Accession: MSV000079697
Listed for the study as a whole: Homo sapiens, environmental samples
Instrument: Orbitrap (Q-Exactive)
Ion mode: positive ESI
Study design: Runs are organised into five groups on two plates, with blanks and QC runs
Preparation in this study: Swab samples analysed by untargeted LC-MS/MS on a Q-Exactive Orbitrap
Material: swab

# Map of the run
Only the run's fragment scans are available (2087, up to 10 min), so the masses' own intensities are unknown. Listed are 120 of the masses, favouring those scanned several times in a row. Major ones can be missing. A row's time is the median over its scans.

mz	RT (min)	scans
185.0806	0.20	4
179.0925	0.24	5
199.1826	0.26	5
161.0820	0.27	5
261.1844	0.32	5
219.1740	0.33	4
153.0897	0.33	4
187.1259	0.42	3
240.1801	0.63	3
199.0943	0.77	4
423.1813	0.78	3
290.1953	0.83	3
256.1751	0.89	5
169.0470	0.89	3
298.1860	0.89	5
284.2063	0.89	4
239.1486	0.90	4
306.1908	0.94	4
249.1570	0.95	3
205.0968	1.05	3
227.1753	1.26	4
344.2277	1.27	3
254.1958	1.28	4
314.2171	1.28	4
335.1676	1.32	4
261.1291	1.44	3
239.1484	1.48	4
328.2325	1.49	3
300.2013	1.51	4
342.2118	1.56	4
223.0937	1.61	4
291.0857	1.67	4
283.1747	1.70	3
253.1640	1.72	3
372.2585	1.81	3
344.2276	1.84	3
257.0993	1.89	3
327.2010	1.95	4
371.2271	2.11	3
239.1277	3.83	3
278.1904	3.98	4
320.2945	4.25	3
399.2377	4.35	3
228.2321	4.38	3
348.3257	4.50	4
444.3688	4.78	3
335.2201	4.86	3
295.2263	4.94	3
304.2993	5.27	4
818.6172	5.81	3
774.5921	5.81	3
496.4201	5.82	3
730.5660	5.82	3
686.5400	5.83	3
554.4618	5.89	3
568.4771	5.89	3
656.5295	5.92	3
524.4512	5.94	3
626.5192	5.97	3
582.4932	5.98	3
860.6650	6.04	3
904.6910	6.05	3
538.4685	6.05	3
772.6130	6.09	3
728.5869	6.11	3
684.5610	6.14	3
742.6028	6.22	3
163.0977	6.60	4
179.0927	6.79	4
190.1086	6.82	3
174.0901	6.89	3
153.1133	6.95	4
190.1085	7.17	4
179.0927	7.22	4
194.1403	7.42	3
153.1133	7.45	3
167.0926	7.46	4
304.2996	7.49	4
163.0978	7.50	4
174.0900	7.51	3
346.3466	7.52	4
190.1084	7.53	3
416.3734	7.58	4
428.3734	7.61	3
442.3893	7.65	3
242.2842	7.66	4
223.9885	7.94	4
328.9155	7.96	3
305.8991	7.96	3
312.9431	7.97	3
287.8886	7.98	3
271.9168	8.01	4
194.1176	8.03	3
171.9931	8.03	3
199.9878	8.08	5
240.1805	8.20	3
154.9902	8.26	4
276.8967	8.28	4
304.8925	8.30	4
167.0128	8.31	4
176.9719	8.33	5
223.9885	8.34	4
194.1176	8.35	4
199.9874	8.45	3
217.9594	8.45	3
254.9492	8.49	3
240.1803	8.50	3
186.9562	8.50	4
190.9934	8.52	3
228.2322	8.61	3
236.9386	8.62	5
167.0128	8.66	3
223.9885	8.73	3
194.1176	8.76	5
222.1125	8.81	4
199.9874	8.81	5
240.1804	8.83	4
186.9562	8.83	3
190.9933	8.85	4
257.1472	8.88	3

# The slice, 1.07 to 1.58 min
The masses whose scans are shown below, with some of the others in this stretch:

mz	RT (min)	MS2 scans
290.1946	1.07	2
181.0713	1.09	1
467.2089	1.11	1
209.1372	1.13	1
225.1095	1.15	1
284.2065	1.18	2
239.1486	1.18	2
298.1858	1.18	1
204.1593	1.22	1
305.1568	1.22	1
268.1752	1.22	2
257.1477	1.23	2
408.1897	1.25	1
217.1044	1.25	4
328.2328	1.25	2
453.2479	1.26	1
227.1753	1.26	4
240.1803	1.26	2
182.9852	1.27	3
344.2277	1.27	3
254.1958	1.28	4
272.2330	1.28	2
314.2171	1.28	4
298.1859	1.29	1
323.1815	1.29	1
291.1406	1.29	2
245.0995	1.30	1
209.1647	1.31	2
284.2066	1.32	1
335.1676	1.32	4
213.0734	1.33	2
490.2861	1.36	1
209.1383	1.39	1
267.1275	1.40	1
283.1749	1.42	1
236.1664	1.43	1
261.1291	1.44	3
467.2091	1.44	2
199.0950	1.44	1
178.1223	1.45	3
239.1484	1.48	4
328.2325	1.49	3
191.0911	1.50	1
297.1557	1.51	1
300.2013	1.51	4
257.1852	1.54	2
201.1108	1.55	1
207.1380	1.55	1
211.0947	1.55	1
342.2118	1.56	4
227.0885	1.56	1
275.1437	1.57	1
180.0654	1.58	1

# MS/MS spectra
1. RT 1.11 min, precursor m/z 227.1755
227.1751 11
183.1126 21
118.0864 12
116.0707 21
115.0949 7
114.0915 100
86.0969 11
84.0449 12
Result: Ion formula C12H23N2O2+; adduct and structure open. Class: Carboxylic acids and derivatives.
Peak formulas, by exact mass:
  m/z 227.1751 C12H23N2O2+ (precursor)
  m/z 183.1126 C9H15N2O2+
  m/z 118.0864 C5H12NO2+
  m/z 116.0707 C5H10NO2+
  m/z 114.0915 C6H12NO+
  m/z 86.0969 C5H12N+
  m/z 84.0449 C4H6NO+

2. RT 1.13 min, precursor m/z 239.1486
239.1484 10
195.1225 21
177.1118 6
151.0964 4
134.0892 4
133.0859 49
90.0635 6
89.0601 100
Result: Ion formula C10H23O6+; adduct and structure open. Class: Organooxygen compounds. May be an in-source fragment.
Peak formulas, by exact mass:
  m/z 239.1484 C10H23O6+ (precursor)
  m/z 195.1225 C8H19O5+
  m/z 151.0964 C6H15O4+
  m/z 89.0601 C4H9O2+

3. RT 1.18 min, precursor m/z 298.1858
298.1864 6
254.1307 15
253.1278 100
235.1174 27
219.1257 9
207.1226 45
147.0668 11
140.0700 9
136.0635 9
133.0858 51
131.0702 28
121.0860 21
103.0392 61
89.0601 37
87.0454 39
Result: C12H28NO7+; most likely C12H24O7 as [M+NH4]+. No structure assigned. Class: Carboxylic acids and derivatives.
Chance of each structure for C12H24O7 [M+NH4]+:
  CCOC(=O)COCCOCCOCCOCCO 48%
  other 52%
Peak formulas, by exact mass:
  m/z 298.1864 C12H28NO7+ (precursor)
  m/z 253.1278 C10H21O7+
  m/z 235.1174 C10H19O6+
  m/z 207.1226 C9H19O5+
  m/z 131.0702 C6H11O3+
  m/z 121.0860 C5H13O3+
  m/z 103.0392 C4H7O3+
  m/z 89.0601 C4H9O2+

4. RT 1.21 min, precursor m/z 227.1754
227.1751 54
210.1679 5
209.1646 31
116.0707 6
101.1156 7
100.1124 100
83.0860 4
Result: Ion formula C12H23N2O2+; adduct and structure open.
Peak formulas, by exact mass:
  m/z 227.1751 C12H23N2O2+ (precursor)
  m/z 209.1646 C12H21N2O+
  m/z 116.0707 C5H10NO2+
  m/z 100.1124 C6H14N+
  m/z 83.0860 C6H11+

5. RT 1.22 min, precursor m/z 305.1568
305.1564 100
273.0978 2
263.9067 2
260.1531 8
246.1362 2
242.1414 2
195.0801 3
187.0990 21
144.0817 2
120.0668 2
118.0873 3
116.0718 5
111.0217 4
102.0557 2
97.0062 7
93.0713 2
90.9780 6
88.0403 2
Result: Tentative composition C12H26NaO7+. Another ion of the same compound would help confirm this.

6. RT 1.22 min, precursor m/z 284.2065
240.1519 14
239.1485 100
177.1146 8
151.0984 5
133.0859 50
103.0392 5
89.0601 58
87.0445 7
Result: [M+NH4]+ of C12H26O6; best candidate, uncertain: 3,6,9,12,15-Pentaoxaheptadecan-1-ol, CCOCCOCCOCCOCCOCCO. Class: Organooxygen compounds.
Chance of each structure for C12H26O6 [M+NH4]+:
  3,6,9,12,15-Pentaoxaheptadecan-1-ol, CCOCCOCCOCCOCCOCCO 55%
  other 45%
Peak formulas, by exact mass:
  m/z 239.1485 C10H23O6+
  m/z 103.0392 C4H7O3+
  m/z 89.0601 C4H9O2+
  m/z 87.0445 C4H7O2+

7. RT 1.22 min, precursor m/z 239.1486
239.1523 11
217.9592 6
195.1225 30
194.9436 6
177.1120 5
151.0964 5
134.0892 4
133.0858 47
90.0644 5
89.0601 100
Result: Ion formula C10H23O6+; adduct and structure open. May be an in-source fragment.
Peak formulas, by exact mass:
  m/z 195.1225 C8H19O5+
  m/z 151.0964 C6H15O4+
  m/z 89.0601 C4H9O2+

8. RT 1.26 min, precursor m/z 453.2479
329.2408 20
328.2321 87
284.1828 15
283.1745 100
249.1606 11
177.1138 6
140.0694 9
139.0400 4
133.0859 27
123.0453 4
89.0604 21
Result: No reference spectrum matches. No confident formula. Fragments with one fitting formula: 89.0604 C4H9O2+. Possible markers: 89.0604 (polyethylene glycol unit).

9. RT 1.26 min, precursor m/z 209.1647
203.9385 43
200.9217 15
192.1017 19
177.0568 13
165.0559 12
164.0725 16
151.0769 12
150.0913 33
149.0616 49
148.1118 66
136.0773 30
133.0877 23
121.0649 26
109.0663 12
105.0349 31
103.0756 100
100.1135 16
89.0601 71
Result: Tentative composition C12H21N2O+. Another ion of the same compound would help confirm this. Some main peaks are unassigned, so the spectrum may be mixed.

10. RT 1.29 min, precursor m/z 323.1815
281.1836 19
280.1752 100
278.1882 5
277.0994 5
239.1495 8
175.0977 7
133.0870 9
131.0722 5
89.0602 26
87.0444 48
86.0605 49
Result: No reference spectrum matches. Tentative formulas, best first: C13H27N2O7+ 0.11. Fragments with one fitting formula: 89.0602 C4H9O2+, 87.0444 C4H7O2+, 86.0605 C4H8NO+. Possible markers: 89.0602 (polyethylene glycol unit).

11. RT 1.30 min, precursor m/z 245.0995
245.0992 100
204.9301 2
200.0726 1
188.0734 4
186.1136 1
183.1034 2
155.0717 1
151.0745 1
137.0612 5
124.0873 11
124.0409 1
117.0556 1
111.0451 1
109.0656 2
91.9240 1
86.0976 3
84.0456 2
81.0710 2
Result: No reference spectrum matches. No confident formula. Fragments with one fitting formula: 124.0873 C6H10N3+, 109.0656 C7H9O+.

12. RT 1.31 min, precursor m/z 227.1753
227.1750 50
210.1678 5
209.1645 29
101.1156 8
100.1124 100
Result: Ion formula C12H23N2O2+; adduct and structure open.
Peak formulas, by exact mass:
  m/z 227.1750 C12H23N2O2+ (precursor)
  m/z 209.1645 C12H21N2O+
  m/z 100.1124 C6H14N+

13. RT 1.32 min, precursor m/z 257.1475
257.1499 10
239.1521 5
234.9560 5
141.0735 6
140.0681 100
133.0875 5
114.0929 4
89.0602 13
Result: Ion formula C10H22N2NaO4+; adduct and structure open.
Peak formulas, by exact mass:
  m/z 257.1499 C10H22N2NaO4+ (precursor)
  m/z 140.0681 C5H11NNaO2+
  m/z 89.0602 C4H9O2+

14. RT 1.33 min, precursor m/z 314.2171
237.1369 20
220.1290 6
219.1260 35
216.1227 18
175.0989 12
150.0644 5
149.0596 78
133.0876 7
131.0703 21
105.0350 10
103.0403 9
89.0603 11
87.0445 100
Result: Tentative composition C13H32NO7+. Another ion of the same compound would help confirm this.
Peak formulas, by exact mass:
  m/z 216.1227 C10H18NO4+
  m/z 149.0596 C9H9O2+
  m/z 131.0703 C6H11O3+
  m/z 89.0603 C4H9O2+
  m/z 87.0445 C4H7O2+

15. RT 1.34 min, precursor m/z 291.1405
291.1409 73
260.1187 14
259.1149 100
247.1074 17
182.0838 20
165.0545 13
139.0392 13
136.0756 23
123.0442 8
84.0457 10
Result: Tentative composition C11H24NaO7+. Another ion of the same compound would help confirm this.
Peak formulas, by exact mass:
  m/z 291.1409 C11H24NaO7+ (precursor)
  m/z 259.1149 C10H20NaO6+
  m/z 139.0392 C7H7O3+
  m/z 123.0442 C7H7O2+

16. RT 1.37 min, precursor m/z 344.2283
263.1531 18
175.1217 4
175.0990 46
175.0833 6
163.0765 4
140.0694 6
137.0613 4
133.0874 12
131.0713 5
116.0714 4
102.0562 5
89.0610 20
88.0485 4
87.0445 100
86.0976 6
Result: Ion formula C14H34NO8+; adduct and structure open. This scan alone may not settle the call.
Peak formulas, by exact mass:
  m/z 175.0990 C11H13NO+•
  m/z 163.0765 C10H11O2+
  m/z 131.0713 C6H11O3+
  m/z 87.0445 C4H7O2+

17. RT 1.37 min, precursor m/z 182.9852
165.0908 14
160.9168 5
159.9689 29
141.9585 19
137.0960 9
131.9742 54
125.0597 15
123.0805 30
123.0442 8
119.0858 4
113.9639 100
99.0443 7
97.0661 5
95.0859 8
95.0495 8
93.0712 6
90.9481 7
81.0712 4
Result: Likely iron adduct ion: FeC5H7N2O2+. This scan alone may not settle the call.

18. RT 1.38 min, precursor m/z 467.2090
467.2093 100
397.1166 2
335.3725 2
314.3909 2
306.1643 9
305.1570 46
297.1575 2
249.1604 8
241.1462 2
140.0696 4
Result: C18H36NaO12+; most likely C18H36O12 as [M+Na]+. No structure assigned. Another ion of the same compound would help confirm this.
Peak formulas, by exact mass:
  m/z 467.2093 C18H36NaO12+ (precursor)
  m/z 305.1570 C12H26NaO7+

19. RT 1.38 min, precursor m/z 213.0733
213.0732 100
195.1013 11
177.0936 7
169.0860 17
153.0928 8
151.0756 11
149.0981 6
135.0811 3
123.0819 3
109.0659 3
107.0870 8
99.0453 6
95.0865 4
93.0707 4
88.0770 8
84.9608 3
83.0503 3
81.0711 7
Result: Tentative composition C8H14NaO5+. Another ion of the same compound would help confirm this.

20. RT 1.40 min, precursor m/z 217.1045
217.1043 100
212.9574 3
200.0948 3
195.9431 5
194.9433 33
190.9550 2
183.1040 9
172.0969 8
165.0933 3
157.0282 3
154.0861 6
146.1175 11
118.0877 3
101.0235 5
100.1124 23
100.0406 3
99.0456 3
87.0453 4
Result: Likely inorganic or metal-containing ion. This scan alone may not settle the call.

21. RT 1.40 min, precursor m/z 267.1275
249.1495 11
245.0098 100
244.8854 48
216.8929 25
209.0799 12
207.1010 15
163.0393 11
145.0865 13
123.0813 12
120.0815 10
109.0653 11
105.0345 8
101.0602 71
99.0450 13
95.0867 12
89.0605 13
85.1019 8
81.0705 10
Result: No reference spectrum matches. No confident formula. Fragments with one fitting formula: 145.0865 C7H13O3+, 120.0815 C8H10N+, 109.0653 C7H9O+, 101.0602 C5H9O2+, 89.0605 C4H9O2+, 85.1019 C6H13+, 81.0705 C6H9+.

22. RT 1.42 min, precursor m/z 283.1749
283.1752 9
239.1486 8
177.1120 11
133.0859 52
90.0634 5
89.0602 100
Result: Hexaethylene glycol, C12H26O7, [M+H]+, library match (level 2). SMILES OCCOCCOCCOCCOCCOCCO.
Peak formulas, by exact mass:
  m/z 283.1752 C12H27O7+ (precursor)
  m/z 239.1486 C10H23O6+
  m/z 89.0602 C4H9O2+

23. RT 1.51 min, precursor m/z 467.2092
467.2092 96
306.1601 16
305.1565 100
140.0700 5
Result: C18H36NaO12+; most likely C18H36O12 as [M+Na]+. No structure assigned.
Chance of each structure for C18H36O12 [M+Na]+:
  OCCOCCOCCOCCOCCOCCOC1OC(CO)C(O)C(O)C1O (in silico) 16%
  other 84%
Peak formulas, by exact mass:
  m/z 467.2092 C18H36NaO12+ (precursor)
  m/z 305.1565 C12H26NaO7+

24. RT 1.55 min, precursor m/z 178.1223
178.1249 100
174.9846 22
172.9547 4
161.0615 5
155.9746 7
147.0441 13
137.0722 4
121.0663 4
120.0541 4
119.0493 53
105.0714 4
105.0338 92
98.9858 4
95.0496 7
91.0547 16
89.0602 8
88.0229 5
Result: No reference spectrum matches. Tentative formulas, best first: C11H16NO+ 0.43. Precursor loses C3H9N to 119.0493. Fragments with one fitting formula: 95.0496 C6H7O+, 91.0547 C7H7+. Possible markers: 91.0547 (benzyl or tropylium).

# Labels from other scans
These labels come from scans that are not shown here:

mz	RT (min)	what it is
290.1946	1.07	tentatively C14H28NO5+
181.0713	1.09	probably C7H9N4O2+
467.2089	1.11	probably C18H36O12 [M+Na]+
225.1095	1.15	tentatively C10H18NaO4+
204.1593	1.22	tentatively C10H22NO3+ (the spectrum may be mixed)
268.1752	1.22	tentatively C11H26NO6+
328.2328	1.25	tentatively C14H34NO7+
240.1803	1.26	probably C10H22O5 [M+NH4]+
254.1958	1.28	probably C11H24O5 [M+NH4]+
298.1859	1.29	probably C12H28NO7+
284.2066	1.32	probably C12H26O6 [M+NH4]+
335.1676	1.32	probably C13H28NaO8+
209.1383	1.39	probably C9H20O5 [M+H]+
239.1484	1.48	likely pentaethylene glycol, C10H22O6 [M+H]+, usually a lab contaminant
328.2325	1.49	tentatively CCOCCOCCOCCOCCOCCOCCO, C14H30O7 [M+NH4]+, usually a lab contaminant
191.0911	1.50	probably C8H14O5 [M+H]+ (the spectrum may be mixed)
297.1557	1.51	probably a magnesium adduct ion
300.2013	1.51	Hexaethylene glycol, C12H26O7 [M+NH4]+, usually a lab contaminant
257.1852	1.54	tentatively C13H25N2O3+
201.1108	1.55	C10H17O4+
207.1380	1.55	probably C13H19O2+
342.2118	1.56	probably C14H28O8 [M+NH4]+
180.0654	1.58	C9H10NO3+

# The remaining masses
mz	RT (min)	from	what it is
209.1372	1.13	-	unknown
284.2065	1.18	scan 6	tentatively 3,6,9,12,15-Pentaoxaheptadecan-1-ol, C12H26O6 [M+NH4]+, usually a lab contaminant
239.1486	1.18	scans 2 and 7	C10H23O6+, in a PEG-type series, so probably a contaminant
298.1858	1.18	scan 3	probably C12H24O7 [M+NH4]+
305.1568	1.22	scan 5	tentatively C12H26NaO7+
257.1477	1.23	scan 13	C10H22N2NaO4+
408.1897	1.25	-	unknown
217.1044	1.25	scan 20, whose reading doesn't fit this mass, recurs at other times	unknown (perhaps background, or a peak's tail)
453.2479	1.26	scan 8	unknown
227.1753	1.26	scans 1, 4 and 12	C12H23N2O2+
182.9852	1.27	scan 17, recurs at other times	probably an iron adduct ion (perhaps background, or a peak's tail)
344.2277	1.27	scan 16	probably C14H34NO8+
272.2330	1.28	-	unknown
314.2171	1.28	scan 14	tentatively C13H32NO7+
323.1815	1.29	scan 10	unknown
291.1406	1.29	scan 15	tentatively C11H24NaO7+
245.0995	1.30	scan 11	unknown
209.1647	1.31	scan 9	tentatively C12H21N2O+ (the spectrum may be mixed)
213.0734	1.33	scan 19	tentatively C8H14NaO5+
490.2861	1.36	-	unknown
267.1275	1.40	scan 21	unknown
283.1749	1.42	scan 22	putatively Hexaethylene glycol, C12H26O7 [M+H]+, usually a lab contaminant
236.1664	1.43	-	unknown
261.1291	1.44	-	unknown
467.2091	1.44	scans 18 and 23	probably C18H36O12 [M+Na]+
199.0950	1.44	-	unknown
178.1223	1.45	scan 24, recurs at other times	unknown (perhaps background, or a peak's tail)
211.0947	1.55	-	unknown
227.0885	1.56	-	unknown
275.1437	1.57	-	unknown